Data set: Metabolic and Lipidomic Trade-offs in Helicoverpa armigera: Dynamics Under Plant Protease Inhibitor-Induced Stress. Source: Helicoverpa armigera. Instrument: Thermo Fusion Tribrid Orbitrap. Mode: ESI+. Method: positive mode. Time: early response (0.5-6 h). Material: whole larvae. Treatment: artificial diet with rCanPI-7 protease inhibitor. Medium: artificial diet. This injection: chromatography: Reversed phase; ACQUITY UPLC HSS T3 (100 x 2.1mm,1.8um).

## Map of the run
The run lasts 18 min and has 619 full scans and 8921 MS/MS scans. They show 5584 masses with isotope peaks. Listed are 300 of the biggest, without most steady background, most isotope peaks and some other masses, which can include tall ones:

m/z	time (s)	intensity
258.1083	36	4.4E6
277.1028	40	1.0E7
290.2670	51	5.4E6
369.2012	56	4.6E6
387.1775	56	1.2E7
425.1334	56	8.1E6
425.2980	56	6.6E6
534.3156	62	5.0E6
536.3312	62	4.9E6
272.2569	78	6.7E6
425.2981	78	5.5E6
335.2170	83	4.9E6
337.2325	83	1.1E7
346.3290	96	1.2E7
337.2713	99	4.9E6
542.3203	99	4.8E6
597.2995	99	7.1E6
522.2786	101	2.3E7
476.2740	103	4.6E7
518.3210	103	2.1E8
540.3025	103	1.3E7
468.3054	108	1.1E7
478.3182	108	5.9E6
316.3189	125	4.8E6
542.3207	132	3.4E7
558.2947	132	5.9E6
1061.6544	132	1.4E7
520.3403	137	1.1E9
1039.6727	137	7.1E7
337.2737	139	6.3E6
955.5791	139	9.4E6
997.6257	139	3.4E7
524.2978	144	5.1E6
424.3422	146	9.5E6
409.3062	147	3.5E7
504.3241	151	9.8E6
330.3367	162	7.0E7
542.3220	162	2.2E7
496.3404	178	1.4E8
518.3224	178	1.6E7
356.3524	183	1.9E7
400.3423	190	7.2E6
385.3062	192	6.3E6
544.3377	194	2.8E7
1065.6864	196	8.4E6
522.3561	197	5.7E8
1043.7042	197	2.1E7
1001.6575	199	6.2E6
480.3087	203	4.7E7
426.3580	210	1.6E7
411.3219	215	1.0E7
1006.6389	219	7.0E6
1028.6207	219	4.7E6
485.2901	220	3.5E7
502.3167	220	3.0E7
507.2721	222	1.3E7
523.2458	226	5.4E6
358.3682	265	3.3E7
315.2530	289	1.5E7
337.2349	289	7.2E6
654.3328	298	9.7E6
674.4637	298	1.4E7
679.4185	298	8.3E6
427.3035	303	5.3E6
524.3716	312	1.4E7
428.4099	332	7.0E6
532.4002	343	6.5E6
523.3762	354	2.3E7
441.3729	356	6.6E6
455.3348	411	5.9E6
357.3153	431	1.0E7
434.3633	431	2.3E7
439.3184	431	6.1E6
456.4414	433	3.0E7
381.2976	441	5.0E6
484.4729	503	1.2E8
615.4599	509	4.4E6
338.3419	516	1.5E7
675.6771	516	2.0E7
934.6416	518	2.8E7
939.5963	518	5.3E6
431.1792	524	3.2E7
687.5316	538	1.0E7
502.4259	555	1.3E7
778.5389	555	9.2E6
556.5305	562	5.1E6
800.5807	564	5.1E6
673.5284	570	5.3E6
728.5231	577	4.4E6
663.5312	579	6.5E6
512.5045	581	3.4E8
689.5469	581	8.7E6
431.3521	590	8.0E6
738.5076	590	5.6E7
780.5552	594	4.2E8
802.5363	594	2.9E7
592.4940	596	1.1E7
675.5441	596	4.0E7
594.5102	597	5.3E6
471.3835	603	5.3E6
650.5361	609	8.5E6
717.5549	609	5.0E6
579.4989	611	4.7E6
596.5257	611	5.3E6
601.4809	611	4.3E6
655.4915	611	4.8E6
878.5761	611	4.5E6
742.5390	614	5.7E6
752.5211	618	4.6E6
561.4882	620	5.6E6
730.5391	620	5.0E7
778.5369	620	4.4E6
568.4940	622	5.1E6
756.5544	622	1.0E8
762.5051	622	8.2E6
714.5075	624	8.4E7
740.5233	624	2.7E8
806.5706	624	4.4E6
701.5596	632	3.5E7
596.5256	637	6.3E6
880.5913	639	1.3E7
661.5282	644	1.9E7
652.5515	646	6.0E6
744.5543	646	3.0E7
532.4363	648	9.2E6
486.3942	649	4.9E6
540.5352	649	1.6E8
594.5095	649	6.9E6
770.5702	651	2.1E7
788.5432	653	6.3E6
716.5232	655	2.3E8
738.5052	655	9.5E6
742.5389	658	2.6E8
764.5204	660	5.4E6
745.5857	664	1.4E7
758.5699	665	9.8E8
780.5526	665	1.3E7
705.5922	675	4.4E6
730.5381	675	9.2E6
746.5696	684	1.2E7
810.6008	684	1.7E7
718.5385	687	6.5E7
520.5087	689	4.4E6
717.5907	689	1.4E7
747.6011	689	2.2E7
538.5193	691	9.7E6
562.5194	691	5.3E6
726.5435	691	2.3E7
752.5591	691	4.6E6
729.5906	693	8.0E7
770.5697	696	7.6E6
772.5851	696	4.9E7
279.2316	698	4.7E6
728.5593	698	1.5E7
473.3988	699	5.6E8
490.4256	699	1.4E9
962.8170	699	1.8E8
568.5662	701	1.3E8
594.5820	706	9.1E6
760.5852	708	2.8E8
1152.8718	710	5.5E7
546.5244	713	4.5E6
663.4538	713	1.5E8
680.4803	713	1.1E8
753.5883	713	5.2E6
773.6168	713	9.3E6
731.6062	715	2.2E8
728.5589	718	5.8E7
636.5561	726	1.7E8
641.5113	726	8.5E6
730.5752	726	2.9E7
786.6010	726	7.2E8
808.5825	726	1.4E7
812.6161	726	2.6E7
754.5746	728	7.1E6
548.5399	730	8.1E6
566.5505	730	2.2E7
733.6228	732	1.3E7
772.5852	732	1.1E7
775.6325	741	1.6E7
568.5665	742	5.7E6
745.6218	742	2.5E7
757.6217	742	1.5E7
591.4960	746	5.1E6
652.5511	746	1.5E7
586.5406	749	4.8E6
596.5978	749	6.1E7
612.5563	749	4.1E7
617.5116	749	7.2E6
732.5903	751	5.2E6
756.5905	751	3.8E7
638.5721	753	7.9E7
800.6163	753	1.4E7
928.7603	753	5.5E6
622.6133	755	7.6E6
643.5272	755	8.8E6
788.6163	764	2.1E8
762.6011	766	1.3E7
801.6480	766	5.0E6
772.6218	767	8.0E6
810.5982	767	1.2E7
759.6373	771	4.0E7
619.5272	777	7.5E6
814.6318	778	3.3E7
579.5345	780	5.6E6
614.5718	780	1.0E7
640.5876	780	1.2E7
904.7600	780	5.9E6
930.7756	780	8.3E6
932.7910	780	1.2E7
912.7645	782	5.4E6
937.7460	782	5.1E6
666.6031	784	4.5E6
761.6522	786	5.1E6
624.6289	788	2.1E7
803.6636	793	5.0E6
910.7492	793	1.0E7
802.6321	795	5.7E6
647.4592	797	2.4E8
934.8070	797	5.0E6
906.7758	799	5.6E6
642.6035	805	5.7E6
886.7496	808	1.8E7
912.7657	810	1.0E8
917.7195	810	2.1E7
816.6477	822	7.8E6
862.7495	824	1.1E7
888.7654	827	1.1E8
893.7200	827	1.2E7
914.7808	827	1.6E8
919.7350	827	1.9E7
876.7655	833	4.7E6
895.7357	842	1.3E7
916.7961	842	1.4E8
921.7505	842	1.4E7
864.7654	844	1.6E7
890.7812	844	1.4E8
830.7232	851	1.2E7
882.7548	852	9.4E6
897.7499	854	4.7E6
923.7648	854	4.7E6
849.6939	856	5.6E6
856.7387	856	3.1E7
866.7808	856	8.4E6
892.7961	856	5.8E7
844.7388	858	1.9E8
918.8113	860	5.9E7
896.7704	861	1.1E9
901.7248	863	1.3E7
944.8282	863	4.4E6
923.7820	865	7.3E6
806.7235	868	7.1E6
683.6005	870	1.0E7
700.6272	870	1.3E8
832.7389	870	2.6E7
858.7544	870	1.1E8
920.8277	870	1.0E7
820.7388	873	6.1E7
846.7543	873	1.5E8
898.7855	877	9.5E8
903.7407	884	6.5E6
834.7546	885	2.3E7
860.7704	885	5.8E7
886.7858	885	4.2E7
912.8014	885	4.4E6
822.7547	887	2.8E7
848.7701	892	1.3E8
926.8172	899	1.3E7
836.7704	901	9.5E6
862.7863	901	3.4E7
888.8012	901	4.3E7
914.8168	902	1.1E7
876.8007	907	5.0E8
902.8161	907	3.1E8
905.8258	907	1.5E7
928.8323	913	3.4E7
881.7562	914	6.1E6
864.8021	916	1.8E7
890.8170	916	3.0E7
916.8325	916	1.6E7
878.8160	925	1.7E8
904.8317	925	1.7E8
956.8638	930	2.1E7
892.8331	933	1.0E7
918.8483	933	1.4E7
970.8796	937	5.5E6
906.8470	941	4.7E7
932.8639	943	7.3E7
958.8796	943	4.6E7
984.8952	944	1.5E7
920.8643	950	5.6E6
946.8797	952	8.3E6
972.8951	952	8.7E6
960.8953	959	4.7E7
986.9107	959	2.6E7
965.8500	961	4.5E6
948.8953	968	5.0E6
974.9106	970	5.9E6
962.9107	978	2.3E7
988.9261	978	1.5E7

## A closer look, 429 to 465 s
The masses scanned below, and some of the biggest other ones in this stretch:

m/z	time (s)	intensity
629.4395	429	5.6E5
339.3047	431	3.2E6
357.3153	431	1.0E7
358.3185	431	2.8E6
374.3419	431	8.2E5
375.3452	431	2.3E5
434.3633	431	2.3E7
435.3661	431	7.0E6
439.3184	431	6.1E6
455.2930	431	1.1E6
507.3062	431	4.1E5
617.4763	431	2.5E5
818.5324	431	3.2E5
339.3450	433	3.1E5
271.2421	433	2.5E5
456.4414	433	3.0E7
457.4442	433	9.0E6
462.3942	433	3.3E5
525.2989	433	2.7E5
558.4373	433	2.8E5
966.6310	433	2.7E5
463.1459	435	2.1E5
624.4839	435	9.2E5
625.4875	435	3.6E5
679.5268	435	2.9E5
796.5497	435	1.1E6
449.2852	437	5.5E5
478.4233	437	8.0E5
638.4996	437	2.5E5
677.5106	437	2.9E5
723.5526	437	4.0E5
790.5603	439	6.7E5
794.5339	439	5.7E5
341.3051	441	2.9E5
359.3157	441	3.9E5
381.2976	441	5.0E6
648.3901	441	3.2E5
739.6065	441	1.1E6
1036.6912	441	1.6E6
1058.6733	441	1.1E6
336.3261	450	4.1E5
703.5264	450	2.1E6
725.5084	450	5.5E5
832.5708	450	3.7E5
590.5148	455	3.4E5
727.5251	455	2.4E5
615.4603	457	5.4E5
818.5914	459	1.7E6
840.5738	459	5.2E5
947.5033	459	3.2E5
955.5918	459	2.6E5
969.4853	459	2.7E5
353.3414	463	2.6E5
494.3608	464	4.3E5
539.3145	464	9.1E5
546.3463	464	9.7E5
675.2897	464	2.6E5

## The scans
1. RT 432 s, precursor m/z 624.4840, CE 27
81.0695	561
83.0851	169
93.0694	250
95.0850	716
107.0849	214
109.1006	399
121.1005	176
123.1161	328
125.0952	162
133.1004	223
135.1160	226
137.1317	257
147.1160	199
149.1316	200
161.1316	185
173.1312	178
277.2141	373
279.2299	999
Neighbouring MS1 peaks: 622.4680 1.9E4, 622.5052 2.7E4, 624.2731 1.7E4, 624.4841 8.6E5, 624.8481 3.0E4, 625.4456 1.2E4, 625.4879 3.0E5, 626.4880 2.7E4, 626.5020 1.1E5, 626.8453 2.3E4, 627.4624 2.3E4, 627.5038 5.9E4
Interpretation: Best ion formula, uncertain: C36H66NO7+.
Fragment ions:
279.2299: C18H31O2+
277.2141: C18H29O2+
173.1312: C13H17+
161.1316: C12H17+
149.1316: C11H17+
147.1160: C11H15+
137.1317: C10H17+
135.1160: C10H15+
133.1004: C10H13+
125.0952: C8H13O+
123.1161: C9H15+
121.1005: C9H13+
109.1006: C8H13+
107.0849: C8H11+
95.0850: C7H11+
93.0694: C7H9+
83.0851: C6H11+
81.0695: C6H9+

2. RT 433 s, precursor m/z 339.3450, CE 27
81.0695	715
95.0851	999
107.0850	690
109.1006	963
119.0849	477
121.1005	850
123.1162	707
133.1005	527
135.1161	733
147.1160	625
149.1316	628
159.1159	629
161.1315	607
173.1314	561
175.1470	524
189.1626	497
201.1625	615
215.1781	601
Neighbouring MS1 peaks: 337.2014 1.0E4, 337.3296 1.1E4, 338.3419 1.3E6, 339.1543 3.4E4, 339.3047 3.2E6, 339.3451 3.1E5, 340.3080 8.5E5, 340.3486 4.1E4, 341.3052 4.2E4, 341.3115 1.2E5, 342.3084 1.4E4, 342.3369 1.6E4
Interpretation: Ion formula C22H44NO+; adduct and structure open. Likely class: Fatty Acyls. The selected precursor is its M+1 isotope peak. The spectrum may be mixed.

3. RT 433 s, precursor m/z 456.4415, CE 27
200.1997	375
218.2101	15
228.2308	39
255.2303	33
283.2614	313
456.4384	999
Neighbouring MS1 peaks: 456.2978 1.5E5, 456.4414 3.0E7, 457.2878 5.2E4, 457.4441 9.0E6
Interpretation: Best ion formula, uncertain: C28H58NO3+. This scan alone may not settle the call.
Fragment ions:
456.4384: C28H58NO3+ (precursor)
283.2614: C18H35O2+
255.2303: C16H31O2+
228.2308: C14H30NO+
200.1997: C12H26NO+

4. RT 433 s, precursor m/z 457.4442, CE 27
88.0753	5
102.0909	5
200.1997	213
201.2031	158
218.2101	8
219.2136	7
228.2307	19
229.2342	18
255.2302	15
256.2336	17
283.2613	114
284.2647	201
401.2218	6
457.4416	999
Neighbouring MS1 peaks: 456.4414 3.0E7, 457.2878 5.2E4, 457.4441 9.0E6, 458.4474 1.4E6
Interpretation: Best ion formula, uncertain: C28H58NO3+. The selected precursor is its M+1 isotope peak.

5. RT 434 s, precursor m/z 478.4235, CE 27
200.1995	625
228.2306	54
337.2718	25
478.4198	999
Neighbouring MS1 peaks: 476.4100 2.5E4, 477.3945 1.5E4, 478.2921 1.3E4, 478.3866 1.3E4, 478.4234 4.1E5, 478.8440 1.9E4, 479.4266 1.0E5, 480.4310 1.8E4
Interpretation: Best ion formula, uncertain: C28H57NNaO3+. Another ion of the same compound would help confirm this.
Fragment ions:
478.4198: C28H57NNaO3+ (precursor)
228.2306: C14H30NO+
200.1995: C12H26NO+

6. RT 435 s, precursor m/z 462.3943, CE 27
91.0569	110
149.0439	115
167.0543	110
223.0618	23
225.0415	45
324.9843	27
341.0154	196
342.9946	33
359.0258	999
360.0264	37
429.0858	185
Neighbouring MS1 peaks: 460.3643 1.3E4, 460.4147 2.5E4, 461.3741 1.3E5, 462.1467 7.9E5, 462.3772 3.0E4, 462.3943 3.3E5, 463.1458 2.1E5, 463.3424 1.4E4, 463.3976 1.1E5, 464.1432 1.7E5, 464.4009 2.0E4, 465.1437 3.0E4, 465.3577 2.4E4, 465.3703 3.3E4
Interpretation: Reads as siloxane background ion. The spectrum may be mixed.

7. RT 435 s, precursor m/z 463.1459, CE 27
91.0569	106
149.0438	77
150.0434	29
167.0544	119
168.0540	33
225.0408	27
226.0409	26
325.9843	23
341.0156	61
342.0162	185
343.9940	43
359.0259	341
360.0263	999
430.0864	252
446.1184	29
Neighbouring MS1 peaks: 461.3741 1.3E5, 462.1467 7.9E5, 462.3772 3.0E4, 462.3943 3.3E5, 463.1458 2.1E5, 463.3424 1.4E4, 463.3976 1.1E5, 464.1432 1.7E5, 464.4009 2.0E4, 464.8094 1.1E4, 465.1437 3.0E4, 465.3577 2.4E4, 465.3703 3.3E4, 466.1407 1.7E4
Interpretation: Reads as siloxane background ion.

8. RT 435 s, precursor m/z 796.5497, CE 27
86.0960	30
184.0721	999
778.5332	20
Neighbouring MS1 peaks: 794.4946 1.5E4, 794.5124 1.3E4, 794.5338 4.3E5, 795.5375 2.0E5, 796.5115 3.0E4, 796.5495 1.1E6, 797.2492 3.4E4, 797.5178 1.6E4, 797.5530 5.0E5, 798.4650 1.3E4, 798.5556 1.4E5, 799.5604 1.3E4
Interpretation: Ion C44H79NO9P+, likely [M+H]+ of C44H78NO9P; structure open. Likely class: Glycerophospholipids.
Fragment ions:
184.0721: C5H15NO4P+

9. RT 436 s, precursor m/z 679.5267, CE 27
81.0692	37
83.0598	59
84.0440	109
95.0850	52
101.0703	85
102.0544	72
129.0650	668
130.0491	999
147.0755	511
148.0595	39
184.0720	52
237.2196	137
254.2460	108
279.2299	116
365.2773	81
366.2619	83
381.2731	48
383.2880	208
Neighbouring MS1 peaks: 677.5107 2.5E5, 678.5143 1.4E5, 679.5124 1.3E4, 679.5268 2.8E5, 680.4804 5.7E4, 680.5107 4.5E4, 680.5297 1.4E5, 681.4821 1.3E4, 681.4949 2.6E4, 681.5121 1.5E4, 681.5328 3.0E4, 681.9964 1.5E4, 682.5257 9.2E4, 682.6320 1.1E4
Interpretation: Best ion formula, uncertain: C39H71N2O7+. Another ion of the same compound would help confirm this.
Fragment ions:
383.2880: C21H39N2O4+
381.2731: C21H37N2O4+
366.2619: C21H36NO4+
365.2773: C21H37N2O3+
279.2299: C18H31O2+
254.2460: C16H32NO+
237.2196: C16H29O+
147.0755: C5H11N2O3+
130.0491: C5H8NO3+
129.0650: C5H9N2O2+
102.0544: C4H8NO2+
101.0703: C4H9N2O+
95.0850: C7H11+
84.0440: C4H6NO+
83.0598: C4H7N2+

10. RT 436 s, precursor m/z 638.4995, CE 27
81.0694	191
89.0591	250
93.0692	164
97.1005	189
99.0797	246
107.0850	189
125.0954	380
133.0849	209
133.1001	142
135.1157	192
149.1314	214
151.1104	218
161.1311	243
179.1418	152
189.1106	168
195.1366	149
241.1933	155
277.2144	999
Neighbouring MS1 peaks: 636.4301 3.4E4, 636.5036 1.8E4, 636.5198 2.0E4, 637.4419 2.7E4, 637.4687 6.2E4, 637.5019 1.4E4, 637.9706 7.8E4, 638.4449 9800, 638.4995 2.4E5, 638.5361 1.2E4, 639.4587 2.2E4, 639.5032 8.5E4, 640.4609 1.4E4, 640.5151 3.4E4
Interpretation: Ion C37H68NO7+, likely [M+NH4]+ of C37H64O7; structure open.
Fragment ions:
277.2144: C18H29O2+
241.1933: C18H25+
195.1366: C12H19O2+
189.1106: C9H17O4+
179.1418: C12H19O+
161.1311: C12H17+
151.1104: C10H15O+
149.1314: C11H17+
135.1157: C10H15+
133.1001: C10H13+
125.0954: C8H13O+
107.0850: C8H11+
99.0797: C6H11O+
97.1005: C7H13+
93.0692: C7H9+
81.0694: C6H9+
Structure candidates for C37H64O7 [M+NH4]+, most likely first:
CCCCCC1OC1CC=CCCCCCCCC(=O)OCOC(=O)CCCCCCCC1OC1CC1OC1CCCCC (in silico), p=13%
CCCCCC=CCC1OC1CCCCCCCC(=O)OCOC(=O)CCCCCCCC1OC1CC1OC1CCCCC (in silico), p=5%
none of these, p=82%

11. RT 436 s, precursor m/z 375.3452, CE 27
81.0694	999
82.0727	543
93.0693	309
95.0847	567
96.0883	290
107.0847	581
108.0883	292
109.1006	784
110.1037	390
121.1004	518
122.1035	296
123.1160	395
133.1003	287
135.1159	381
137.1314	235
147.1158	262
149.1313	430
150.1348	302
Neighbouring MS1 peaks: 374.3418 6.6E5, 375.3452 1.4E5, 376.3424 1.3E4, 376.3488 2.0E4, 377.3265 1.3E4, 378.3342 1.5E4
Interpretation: Ion formula C25H44NO+; adduct and structure open. The selected precursor is its M+1 isotope peak.

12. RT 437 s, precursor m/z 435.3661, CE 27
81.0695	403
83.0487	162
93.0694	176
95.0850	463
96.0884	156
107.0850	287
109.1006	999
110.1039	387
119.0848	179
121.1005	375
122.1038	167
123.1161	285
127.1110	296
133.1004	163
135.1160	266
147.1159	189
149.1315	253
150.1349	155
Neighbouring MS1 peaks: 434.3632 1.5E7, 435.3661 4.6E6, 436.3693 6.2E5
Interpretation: Ion C27H48NO3+, likely [M+NH4]+ of C27H44O3; structure open. The selected precursor is its M+1 isotope peak.

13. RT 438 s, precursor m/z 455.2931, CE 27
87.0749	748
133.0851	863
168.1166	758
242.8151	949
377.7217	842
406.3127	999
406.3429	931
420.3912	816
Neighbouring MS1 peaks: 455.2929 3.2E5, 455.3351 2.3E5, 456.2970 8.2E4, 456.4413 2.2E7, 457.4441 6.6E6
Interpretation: Ion formula C27H44KO3+; adduct and structure open. Another ion of the same compound would help confirm this.

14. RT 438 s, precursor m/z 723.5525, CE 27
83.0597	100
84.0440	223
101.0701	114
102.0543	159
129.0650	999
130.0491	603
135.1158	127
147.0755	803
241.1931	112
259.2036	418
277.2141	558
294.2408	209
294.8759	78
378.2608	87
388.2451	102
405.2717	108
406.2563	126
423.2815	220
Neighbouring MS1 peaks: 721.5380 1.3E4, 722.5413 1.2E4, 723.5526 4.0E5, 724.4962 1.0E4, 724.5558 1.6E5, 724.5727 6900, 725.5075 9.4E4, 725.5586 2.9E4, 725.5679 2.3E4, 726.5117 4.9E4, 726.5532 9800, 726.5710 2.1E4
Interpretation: Low-mass fragments fit 147.0755 C5H11N2O3+, 135.1158 C10H15+, 130.0491 C5H8NO3+, 129.0650 C5H9N2O2+, 102.0543 C4H8NO2+, 101.0701 C4H9N2O+, 84.0440 C4H6NO+, 83.0597 C4H7N2+. Often a marker: 84.0440 (glutamate or glutamine fragment); isomers are possible.

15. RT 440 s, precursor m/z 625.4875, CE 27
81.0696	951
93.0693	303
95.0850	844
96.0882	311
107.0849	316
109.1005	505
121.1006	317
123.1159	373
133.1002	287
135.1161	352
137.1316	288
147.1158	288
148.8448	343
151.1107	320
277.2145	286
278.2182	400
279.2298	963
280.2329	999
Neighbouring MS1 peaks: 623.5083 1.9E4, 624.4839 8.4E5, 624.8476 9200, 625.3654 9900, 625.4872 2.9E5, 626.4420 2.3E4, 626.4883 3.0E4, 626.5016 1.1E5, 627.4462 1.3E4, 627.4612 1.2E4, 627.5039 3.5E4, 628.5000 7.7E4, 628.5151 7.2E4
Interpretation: Low-mass fragments fit 151.1107 C10H15O+, 147.1158 C11H15+, 137.1316 C10H17+, 135.1161 C10H15+, 133.1002 C10H13+, 123.1159 C9H15+, 121.1006 C9H13+, 109.1005 C8H13+, 107.0849 C8H11+, 95.0850 C7H11+, 93.0693 C7H9+, 81.0696 C6H9+.

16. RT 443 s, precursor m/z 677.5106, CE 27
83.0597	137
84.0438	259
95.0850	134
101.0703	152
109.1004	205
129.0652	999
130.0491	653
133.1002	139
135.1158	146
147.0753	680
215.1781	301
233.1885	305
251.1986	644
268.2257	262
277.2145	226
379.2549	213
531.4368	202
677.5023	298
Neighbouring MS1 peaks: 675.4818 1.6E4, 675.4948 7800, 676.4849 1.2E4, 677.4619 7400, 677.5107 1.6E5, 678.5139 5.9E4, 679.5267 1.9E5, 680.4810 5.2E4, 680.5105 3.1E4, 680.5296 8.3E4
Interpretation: Ion C39H69N2O7+, likely [M+H]+ of C39H68N2O7; structure open.
Fragment ions:
677.5023: C39H69N2O7+ (precursor)
531.4368: C34H59O4+
277.2145: C18H29O2+
268.2257: C16H30NO2+
251.1986: C16H27O2+
233.1885: C16H25O+
215.1781: C16H23+
147.0753: C5H11N2O3+
135.1158: C10H15+
133.1002: C10H13+
130.0491: C5H8NO3+
129.0652: C5H9N2O2+
109.1004: C8H13+
101.0703: C4H9N2O+
95.0850: C7H11+
84.0438: C4H6NO+
83.0597: C4H7N2+

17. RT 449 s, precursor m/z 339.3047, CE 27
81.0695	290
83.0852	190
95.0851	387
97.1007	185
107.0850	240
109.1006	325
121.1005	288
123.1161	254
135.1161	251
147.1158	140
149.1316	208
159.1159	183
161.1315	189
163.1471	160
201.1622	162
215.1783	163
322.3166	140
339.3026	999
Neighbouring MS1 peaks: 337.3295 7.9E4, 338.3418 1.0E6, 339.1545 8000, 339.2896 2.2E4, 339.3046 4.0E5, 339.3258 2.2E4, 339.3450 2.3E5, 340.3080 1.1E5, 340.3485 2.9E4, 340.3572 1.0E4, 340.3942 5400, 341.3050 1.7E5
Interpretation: Best ion formula, uncertain: C25H39+.
Fragment ions:
339.3026: C25H39+ (precursor)
215.1783: C16H23+
201.1622: C15H21+
163.1471: C12H19+
161.1315: C12H17+
159.1159: C12H15+
149.1316: C11H17+
147.1158: C11H15+
135.1161: C10H15+
123.1161: C9H15+
121.1005: C9H13+
109.1006: C8H13+
107.0850: C8H11+
97.1007: C7H13+
95.0851: C7H11+
83.0852: C6H11+
81.0695: C6H9+
Structure candidates for C25H42O2 [M+H-2H2O]+, most likely first:
CC(=CCCC(C)C1CCC2(C)CC3(O)C(C)CCC3C(C)=CCC12)CO, p=11%
CC(=CCCC(C)C1(O)CCC(C)=CCC=C(C)CCC=C(C)CC1)CO, p=4%
none of these, p=85%

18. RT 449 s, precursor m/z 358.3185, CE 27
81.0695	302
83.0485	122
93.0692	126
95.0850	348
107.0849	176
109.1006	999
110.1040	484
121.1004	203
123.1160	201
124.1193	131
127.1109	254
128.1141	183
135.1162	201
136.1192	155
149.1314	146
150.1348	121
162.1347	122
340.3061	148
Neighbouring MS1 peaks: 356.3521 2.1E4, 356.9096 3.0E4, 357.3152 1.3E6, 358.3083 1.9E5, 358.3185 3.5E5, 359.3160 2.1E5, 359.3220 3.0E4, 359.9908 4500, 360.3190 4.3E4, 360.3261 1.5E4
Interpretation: Ion formula C25H41O+; adduct and structure open. The selected precursor is its M+1 isotope peak.

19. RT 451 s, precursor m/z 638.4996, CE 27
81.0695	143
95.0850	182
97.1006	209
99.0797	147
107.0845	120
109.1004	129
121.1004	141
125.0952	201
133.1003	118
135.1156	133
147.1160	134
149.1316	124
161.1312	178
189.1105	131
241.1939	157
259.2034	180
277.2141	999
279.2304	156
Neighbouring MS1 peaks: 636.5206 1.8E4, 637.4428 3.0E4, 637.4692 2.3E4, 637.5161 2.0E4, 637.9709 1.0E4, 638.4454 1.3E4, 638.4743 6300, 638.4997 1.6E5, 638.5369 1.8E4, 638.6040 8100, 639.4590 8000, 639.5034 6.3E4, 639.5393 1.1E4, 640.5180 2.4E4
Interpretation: Best ion formula, uncertain: C37H68NO7+.
Fragment ions:
279.2304: C18H31O2+
277.2141: C18H29O2+
259.2034: C18H27O+
241.1939: C18H25+
189.1105: C9H17O4+
161.1312: C12H17+
149.1316: C11H17+
147.1160: C11H15+
135.1156: C10H15+
133.1003: C10H13+
125.0952: C8H13O+
121.1004: C9H13+
109.1004: C8H13+
107.0845: C8H11+
99.0797: C6H11O+
97.1006: C7H13+
95.0850: C7H11+
81.0695: C6H9+

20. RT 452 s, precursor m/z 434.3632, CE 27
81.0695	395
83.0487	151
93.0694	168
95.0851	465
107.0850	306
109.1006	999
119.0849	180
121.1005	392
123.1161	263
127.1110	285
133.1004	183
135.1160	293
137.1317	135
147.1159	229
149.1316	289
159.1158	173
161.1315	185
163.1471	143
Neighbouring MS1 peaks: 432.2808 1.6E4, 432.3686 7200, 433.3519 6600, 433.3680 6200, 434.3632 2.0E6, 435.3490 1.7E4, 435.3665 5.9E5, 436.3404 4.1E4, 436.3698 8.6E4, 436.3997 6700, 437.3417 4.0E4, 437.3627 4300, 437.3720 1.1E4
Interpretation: This mass peaks at the same time as that of scan 13, and together they fit one molecule, C27H44O3, as [M+K]+ there and [M+NH4]+ here. So this ion is probably C27H48NO3+.
Fragment ions:
163.1471: C12H19+
161.1315: C12H17+
159.1158: C12H15+
149.1316: C11H17+
147.1159: C11H15+
137.1317: C10H17+
135.1160: C10H15+
133.1004: C10H13+
127.1110: C8H15O+
123.1161: C9H15+
121.1005: C9H13+
119.0849: C9H11+
109.1006: C8H13+
107.0850: C8H11+
95.0851: C7H11+
93.0694: C7H9+
83.0487: C5H7O+
81.0695: C6H9+
Structure candidates for C27H44O3 [M+NH4]+, most likely first:
Secalciferol, C=C1CCC(O)CC1=CC=C1CCCC2(C)C1CCC2C(C)CCC(O)C(C)(C)O, p=11%
none of these, p=89%

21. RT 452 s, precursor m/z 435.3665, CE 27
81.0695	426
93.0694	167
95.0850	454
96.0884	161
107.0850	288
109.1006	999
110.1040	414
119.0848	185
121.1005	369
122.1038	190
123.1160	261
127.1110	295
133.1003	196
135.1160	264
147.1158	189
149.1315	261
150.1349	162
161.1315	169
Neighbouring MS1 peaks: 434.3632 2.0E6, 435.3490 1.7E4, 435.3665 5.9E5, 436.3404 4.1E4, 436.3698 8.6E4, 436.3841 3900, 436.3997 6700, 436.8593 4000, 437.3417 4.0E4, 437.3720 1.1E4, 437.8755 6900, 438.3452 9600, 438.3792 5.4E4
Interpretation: Ion C27H48NO3+, likely [M+NH4]+ of C27H44O3; structure open. The selected precursor is its M+1 isotope peak.

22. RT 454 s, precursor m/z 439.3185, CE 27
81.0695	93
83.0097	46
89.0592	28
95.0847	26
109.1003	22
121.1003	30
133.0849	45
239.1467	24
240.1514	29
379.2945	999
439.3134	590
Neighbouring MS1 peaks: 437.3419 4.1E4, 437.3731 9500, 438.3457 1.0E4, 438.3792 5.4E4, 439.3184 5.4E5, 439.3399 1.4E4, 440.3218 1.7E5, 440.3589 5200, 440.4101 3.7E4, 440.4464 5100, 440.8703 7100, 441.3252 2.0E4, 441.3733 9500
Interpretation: Elutes with scan 20, and the two masses fit one molecule, C27H44O3, as [M+NH4]+ there and [M+Na]+ here. The ion is then C27H44NaO3+.
Fragment ions:
439.3134: C27H44NaO3+ (precursor)
379.2945: C25H40NaO+ (C2H4O2 lost)
83.0097: C2H4NaO2+
81.0695: C6H9+
Structure candidates for C27H44O3 [M+Na]+, most likely first:
CC(=O)OCC=C(C)CCC=C(C)CCC(=O)C(C)CCC=C(C)CCC=C(C)C, p=20%
CC(=O)OCC=C(C)CCC=C(C)C(O)CC=C(C)CCC=C(C)CCC=C(C)C, p=5%
none of these, p=75%

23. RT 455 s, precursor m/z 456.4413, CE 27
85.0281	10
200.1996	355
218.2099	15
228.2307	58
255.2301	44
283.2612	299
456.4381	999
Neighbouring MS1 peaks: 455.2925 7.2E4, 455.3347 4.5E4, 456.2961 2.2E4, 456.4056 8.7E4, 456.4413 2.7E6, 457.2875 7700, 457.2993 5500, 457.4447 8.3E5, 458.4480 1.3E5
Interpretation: Level 4: C28H57NO3 | [M+H]+.
Fragment ions:
456.4381: C28H58NO3+ (precursor)
283.2612: C18H35O2+
255.2301: C16H31O2+
228.2307: C14H30NO+
218.2099: C12H28NO2+
200.1996: C12H26NO+

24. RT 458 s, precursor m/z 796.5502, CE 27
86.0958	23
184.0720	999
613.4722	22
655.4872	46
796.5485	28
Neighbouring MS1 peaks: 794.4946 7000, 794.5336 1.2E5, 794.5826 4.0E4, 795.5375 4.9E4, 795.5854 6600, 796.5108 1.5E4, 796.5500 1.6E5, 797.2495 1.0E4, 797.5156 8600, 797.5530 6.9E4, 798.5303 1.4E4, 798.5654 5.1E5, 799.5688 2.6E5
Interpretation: Ion C44H79NO9P+, likely [M+H]+ of C44H78NO9P; structure open. Likely class: Glycerophospholipids.
Fragment ions:
796.5485: C44H79NO9P+ (precursor)
655.4872: C34H72O9P+
184.0720: C5H15NO4P+

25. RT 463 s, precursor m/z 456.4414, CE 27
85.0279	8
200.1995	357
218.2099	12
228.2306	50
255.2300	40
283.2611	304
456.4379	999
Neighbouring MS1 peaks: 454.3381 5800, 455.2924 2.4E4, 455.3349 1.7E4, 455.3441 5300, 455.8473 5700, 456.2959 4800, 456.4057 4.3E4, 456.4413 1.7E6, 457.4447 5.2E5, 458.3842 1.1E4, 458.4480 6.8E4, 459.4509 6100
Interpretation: Ion C28H58NO3+; neutral C28H57NO3, RDBE 1; structure open.
Fragment ions:
456.4379: C28H58NO3+ (precursor)
283.2611: C18H35O2+
255.2300: C16H31O2+
228.2306: C14H30NO+
200.1995: C12H26NO+

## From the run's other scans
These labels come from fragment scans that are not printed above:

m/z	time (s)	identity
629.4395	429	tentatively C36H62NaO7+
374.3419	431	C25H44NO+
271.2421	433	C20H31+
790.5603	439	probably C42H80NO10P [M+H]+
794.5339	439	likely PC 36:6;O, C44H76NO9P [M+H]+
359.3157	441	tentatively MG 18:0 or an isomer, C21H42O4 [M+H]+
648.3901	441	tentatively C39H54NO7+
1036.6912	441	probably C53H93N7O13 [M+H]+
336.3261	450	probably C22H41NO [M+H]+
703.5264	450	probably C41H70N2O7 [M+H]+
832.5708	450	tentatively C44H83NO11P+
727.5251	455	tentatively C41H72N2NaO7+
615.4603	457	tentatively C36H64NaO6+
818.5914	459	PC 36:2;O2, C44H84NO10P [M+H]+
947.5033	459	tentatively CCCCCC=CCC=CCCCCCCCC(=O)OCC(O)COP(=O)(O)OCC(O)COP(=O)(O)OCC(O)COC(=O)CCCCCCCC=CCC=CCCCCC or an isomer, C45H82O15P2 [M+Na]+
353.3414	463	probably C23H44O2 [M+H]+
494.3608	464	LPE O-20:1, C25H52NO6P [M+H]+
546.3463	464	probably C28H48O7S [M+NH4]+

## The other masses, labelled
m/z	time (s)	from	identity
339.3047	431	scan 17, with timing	probably [M+H-H2O]+ of the molecule that gives 374.3419 (C25H40O)
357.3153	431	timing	probably [M+H]+ of the molecule that gives 374.3419 (C25H40O)
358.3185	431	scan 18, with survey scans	probably an isotope peak of 357.3153
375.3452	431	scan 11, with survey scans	probably an isotope peak of 374.3419
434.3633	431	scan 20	probably C27H44O3 [M+NH4]+
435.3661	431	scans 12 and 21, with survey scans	probably an isotope peak of 434.3633
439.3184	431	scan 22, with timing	probably [M+Na]+ of the molecule that gives 434.3633 (C27H44O3)
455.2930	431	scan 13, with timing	probably [M+K]+ of the molecule that gives 434.3633 (C27H44O3)
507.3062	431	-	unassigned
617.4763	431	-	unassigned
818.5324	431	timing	probably [M+Na]+ of the molecule that gives 796.5497 (C44H78NO9P)
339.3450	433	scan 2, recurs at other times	perhaps an isotope peak of C22H44NO+ (perhaps background, or a peak's tail)
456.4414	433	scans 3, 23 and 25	probably C28H57NO3 [M+H]+
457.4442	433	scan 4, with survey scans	probably an isotope peak of 456.4414
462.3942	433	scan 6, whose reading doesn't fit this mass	unassigned
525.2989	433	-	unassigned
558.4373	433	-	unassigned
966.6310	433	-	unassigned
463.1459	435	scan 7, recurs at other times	probably a siloxane background ion (perhaps background, or a peak's tail)
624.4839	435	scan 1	tentatively C36H66NO7+
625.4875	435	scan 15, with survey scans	probably an isotope peak of 624.4839
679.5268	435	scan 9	tentatively C39H71N2O7+
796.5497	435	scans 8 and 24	probably C44H78NO9P [M+H]+
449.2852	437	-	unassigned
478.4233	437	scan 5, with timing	probably [M+Na]+ of the molecule that gives 456.4414 (C28H57NO3)
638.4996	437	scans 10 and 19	probably C37H64O7 [M+NH4]+
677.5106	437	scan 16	probably C39H68N2O7 [M+H]+
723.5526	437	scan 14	unassigned
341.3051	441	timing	probably [M+H-H2O]+ of the molecule that gives 359.3157 (tentatively MG 18:0 or an isomer)
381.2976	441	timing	probably [M+Na]+ of the molecule that gives 359.3157 (tentatively MG 18:0 or an isomer)
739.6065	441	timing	probably [2M+Na]+ of the molecule that gives 359.3157 (tentatively MG 18:0 or an isomer)
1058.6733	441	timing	probably [M+Na]+ of the molecule that gives 1036.6912 (C53H93N7O13)
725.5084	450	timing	probably [M+Na]+ of the molecule that gives 703.5264 (C41H70N2O7)
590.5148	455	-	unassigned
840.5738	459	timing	probably [M+Na]+ of the molecule that gives 818.5914 (PC 36:2;O2)
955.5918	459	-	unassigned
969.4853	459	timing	probably [M+2Na-H]+ of the molecule that gives 947.5033 (C45H82O15P2)
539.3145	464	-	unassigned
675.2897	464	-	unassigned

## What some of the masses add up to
- At 431 s, 3 masses probably come from one molecule, C27H44O3: 434.3633 [M+NH4]+, 439.3184 [M+Na]+ and 455.2930 [M+K]+.
- At 431 s, 3 masses probably come from one molecule, C25H40O: 374.3419 [M+NH4]+, 357.3153 [M+H]+ and 339.3047 [M+H-H2O]+.
- At 433 s, 2 masses probably come from one molecule, C28H57NO3: 456.4414 [M+H]+ and 478.4233 [M+Na]+.
- At 435 s, 2 masses probably come from one molecule, C44H78NO9P: 796.5497 [M+H]+ and 818.5324 [M+Na]+.
- At 441 s, 4 masses probably come from one molecule, tentatively MG 18:0 or an isomer (C21H42O4): 359.3157 [M+H]+, 381.2976 [M+Na]+, 341.3051 [M+H-H2O]+ and 739.6065 [2M+Na]+.
- At 441 s, 2 masses probably come from one molecule, C53H93N7O13: 1036.6912 [M+H]+ and 1058.6733 [M+Na]+.
- At 450 s, 2 masses probably come from one molecule, C41H70N2O7: 703.5264 [M+H]+ and 725.5084 [M+Na]+.
- At 459 s, 2 masses probably come from one molecule, PC 36:2;O2 (C44H84NO10P): 818.5914 [M+H]+ and 840.5738 [M+Na]+.
- At 459 s, 2 masses probably come from one molecule, tentatively CCCCCC=CCC=CCCCCCCCC(=O)OCC(O)COP(=O)(O)OCC(O)COP(=O)(O)OCC(O)COC(=O)CCCCCCCC=CCC=CCCCCC or an isomer (C45H82O15P2): 947.5033 [M+Na]+ and 969.4853 [M+2Na-H]+.